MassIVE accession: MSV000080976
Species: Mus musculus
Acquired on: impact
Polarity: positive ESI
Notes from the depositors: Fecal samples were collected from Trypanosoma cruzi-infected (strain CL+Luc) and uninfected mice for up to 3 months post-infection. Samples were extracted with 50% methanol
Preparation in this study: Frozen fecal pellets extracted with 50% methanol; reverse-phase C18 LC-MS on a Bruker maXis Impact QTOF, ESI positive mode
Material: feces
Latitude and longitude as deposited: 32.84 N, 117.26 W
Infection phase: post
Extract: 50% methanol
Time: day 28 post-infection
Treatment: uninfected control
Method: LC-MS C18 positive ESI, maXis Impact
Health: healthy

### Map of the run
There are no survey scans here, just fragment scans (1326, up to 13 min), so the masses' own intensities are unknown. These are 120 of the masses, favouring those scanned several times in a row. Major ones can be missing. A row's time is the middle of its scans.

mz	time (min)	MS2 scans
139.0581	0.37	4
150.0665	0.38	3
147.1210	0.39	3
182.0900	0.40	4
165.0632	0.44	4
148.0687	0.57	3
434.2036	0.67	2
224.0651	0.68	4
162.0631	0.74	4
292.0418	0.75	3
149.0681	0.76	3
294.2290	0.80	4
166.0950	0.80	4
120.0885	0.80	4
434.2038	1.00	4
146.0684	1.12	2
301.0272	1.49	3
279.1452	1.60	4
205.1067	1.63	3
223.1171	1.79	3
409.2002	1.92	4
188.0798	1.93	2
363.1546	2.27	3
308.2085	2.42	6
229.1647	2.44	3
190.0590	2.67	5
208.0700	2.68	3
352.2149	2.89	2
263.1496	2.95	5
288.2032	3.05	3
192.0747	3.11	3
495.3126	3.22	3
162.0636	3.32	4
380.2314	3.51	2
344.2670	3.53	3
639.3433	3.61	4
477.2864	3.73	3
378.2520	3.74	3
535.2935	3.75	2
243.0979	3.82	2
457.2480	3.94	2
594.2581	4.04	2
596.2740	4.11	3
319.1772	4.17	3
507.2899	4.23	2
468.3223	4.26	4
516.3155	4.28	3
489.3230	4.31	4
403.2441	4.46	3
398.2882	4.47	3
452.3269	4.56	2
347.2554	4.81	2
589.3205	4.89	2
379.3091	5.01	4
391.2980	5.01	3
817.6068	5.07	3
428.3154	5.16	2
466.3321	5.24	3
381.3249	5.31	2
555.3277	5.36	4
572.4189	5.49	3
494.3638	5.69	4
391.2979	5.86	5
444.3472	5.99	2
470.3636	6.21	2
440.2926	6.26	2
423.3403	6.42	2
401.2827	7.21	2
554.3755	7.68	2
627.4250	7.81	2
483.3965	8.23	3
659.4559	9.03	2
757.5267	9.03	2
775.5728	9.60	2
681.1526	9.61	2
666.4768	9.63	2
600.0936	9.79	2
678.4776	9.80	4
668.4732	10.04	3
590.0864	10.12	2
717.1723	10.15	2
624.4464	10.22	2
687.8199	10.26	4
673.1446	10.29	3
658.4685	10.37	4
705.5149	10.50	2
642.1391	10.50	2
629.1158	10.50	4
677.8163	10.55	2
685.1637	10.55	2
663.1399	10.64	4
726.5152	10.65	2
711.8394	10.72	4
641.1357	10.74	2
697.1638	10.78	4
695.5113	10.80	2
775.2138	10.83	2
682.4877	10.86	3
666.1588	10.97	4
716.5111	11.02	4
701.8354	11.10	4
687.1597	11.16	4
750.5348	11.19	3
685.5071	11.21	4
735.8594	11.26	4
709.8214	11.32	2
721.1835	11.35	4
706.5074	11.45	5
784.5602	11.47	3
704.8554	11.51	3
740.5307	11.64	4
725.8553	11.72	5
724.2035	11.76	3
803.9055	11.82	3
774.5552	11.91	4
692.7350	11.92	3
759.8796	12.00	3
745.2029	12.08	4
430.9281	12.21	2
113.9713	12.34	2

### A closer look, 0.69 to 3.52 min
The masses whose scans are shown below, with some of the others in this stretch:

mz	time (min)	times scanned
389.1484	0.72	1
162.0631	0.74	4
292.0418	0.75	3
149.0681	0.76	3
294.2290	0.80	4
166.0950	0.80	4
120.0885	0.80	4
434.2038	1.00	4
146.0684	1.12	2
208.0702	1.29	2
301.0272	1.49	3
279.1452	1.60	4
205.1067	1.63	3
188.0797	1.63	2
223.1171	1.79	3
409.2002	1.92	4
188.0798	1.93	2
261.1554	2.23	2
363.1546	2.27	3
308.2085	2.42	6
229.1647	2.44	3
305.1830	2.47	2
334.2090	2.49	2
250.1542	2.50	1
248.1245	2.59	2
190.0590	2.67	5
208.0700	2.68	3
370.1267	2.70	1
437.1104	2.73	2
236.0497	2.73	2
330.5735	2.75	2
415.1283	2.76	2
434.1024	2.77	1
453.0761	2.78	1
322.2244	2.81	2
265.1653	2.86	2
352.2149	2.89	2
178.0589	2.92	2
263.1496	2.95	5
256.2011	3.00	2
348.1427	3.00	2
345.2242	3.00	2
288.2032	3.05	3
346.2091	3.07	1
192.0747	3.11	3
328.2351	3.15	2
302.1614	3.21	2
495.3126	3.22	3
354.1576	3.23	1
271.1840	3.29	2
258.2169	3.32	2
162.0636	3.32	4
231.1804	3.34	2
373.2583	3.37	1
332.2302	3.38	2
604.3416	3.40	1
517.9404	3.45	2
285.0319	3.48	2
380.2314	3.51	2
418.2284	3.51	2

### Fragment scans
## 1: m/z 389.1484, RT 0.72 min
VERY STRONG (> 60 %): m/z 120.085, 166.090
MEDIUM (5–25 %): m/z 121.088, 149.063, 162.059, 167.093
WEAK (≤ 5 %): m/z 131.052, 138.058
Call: Ranked ion formulas (unconfirmed): C19H25N4OS2+ 0.11.

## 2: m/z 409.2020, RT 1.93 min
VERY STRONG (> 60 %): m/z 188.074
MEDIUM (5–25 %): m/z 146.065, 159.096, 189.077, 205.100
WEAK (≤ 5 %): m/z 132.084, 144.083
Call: Ranked ion formulas (unconfirmed): C17H33N2O7S+ 0.25.

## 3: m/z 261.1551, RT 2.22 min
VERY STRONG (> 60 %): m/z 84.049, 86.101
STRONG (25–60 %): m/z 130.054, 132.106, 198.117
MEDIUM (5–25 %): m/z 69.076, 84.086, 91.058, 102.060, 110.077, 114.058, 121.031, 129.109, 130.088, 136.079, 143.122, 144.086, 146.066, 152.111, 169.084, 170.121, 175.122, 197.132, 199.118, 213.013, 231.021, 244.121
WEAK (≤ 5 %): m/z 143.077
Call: Tentative composition C10H21N4O4+. The call may need more than this one scan. Some main peaks are unassigned, so the spectrum may be mixed.

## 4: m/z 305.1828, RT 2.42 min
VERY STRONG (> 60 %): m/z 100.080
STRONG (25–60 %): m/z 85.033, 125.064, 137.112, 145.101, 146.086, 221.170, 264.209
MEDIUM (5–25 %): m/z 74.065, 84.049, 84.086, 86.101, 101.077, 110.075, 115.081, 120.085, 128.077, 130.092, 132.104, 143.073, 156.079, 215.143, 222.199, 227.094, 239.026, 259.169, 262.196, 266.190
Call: No annotation.

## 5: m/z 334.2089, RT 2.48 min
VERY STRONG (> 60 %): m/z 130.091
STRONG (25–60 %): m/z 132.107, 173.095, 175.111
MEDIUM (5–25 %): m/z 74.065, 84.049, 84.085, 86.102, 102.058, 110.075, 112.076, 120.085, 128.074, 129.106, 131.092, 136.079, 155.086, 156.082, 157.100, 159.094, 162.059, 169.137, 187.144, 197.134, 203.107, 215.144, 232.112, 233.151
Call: No confident match or formula.

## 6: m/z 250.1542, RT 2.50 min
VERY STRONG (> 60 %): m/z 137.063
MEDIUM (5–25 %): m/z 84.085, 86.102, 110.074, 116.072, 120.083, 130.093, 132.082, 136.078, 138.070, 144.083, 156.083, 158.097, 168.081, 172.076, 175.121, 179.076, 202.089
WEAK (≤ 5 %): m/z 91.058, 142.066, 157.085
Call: Unassigned.

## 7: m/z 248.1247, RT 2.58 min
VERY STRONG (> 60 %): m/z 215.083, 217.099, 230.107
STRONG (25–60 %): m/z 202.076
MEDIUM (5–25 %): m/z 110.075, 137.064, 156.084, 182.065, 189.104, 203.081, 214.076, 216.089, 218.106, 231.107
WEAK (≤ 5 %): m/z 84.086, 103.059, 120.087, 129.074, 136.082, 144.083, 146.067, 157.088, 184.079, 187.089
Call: Likely metal adduct ion.

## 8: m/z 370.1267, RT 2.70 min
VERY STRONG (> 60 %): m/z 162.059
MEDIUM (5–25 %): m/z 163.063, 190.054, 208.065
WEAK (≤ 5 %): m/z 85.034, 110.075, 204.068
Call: Formula only (level 4): C16H20FN3O4S, [M+H]+.
Annotated peaks: 208.065: C7H14NO4S+; 190.054: C7H12NO3S+; 162.059: C6H12NO2S+

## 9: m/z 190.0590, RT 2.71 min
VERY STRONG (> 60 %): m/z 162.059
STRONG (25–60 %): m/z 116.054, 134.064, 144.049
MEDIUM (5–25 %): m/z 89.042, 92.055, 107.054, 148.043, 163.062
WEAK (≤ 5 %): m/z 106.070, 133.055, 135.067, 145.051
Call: Likely aluminium adduct ion: AlC10H11O2+.

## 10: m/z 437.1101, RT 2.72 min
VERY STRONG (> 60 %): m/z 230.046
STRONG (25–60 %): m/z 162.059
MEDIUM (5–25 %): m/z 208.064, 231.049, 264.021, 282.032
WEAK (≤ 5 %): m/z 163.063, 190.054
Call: Unknown.

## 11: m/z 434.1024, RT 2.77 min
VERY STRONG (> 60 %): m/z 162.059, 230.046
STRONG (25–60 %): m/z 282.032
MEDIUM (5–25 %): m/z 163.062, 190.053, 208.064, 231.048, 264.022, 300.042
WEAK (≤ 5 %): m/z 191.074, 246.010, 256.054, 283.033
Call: Ranked ion formulas (unconfirmed): C19H20N3O7S+ 0.19.

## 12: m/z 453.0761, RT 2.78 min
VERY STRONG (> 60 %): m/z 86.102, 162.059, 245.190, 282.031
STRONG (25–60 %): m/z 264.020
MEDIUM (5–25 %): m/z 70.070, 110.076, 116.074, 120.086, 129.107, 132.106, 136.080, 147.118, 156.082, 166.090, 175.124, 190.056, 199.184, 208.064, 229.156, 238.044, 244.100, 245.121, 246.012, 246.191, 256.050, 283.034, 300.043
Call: No annotation.

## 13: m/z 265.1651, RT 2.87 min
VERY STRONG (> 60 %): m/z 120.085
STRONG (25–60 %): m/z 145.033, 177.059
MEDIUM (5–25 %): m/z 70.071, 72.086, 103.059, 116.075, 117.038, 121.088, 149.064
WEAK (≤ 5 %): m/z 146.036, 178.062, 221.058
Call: Tentative composition C13H21N4O2+. The call may need more than this one scan. Some main peaks are unassigned, so the spectrum may be mixed.

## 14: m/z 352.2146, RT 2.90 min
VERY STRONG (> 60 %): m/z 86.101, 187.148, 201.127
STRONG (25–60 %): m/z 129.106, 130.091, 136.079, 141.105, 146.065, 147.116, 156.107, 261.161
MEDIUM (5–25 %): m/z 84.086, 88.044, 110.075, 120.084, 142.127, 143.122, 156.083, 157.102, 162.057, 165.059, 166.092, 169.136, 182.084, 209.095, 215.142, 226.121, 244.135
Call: Not annotated.

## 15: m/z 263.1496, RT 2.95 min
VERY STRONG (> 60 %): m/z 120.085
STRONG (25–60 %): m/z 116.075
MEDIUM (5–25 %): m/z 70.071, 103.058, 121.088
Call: Tentative composition C12H23O6+. The call may need more than this one scan. Some main peaks are unassigned, so the spectrum may be mixed.

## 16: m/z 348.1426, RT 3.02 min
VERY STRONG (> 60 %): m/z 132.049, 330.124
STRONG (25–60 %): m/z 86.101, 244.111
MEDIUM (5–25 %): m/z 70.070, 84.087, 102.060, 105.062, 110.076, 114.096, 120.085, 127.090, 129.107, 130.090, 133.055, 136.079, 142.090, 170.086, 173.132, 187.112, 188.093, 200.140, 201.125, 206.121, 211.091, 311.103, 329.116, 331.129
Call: Likely calcium adduct ion: CaC13H28N2O4S+.

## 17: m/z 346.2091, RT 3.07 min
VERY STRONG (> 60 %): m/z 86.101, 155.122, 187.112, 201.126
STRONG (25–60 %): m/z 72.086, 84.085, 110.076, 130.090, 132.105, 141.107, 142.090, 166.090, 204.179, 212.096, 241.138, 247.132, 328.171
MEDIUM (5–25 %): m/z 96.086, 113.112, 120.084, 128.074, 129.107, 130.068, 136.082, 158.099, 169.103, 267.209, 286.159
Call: No annotation.

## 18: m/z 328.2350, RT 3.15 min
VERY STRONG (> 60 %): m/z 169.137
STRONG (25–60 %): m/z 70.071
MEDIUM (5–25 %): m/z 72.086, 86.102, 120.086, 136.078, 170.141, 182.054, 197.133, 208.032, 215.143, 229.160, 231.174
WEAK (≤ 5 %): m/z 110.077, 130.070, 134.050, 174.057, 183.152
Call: Tentative composition C14H34NO7+. The call may need more than this one scan. Some main peaks are unassigned, so the spectrum may be mixed.

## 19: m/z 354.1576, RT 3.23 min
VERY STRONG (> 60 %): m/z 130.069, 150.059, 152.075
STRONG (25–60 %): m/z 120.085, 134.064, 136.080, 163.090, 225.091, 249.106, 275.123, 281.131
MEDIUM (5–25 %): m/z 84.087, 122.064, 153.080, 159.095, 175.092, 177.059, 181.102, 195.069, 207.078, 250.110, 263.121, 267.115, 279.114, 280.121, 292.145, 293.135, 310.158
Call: Unknown.

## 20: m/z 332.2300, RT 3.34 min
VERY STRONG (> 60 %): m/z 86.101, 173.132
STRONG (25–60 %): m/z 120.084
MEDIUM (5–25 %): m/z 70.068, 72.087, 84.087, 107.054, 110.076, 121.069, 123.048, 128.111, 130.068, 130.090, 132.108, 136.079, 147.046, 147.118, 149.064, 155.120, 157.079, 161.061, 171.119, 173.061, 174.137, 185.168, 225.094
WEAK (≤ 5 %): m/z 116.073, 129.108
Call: No confident match or formula.

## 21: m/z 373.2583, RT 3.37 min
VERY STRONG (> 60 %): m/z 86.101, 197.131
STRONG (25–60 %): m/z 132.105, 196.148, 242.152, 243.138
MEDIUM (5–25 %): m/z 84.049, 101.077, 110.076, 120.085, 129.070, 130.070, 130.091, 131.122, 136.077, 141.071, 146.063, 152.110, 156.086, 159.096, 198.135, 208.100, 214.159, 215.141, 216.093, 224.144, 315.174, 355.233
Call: Unknown.

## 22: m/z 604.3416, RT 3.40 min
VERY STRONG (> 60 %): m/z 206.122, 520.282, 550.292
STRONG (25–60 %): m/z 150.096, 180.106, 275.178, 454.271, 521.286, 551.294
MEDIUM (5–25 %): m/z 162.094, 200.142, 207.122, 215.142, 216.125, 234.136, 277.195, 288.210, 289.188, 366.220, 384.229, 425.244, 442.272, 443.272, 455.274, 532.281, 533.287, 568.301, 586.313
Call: Ranked ion formulas (unconfirmed): C32H50N3O6S+ 0.10.

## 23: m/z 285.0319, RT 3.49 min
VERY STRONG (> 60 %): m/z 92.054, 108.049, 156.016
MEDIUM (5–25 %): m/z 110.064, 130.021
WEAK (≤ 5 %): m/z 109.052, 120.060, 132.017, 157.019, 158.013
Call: Ranked ion formulas (unconfirmed): C7H14N2O6PS+ 0.13.

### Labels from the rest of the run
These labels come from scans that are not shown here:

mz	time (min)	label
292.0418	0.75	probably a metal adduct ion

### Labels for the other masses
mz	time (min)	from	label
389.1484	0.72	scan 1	unassigned
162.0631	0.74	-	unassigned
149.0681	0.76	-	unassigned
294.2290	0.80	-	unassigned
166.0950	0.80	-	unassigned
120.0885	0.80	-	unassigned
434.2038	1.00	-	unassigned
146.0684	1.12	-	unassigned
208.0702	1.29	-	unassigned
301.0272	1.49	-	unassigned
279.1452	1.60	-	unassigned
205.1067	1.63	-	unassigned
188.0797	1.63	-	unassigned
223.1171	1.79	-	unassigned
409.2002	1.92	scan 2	unassigned
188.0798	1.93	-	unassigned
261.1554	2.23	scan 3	tentatively C10H21N4O4+ (the spectrum may be mixed)
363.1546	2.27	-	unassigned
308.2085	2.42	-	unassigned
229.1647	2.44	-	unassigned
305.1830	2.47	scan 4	unassigned
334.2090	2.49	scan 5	unassigned
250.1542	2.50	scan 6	unassigned
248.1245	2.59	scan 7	probably a metal adduct ion
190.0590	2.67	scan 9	probably an aluminium adduct ion
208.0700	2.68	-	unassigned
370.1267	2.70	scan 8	probably C16H20FN3O4S [M+H]+
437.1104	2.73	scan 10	unassigned
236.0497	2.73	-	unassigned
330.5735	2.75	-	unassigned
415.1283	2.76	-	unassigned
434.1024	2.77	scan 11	unassigned
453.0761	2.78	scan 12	unassigned
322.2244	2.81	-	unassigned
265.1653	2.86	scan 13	tentatively C13H21N4O2+ (the spectrum may be mixed)
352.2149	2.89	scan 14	unassigned
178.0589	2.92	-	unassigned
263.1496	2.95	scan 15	tentatively C12H23O6+ (the spectrum may be mixed)
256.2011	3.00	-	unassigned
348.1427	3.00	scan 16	probably a calcium adduct ion
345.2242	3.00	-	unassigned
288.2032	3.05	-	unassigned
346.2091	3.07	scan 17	unassigned
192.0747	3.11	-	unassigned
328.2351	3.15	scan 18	tentatively C14H34NO7+ (the spectrum may be mixed)
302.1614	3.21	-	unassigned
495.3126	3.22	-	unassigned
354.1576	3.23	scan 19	unassigned
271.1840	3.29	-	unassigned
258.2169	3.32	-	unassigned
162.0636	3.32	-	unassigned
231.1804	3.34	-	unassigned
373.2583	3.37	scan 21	unassigned
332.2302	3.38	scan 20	unassigned
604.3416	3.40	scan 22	unassigned
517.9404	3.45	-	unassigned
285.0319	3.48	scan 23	unassigned
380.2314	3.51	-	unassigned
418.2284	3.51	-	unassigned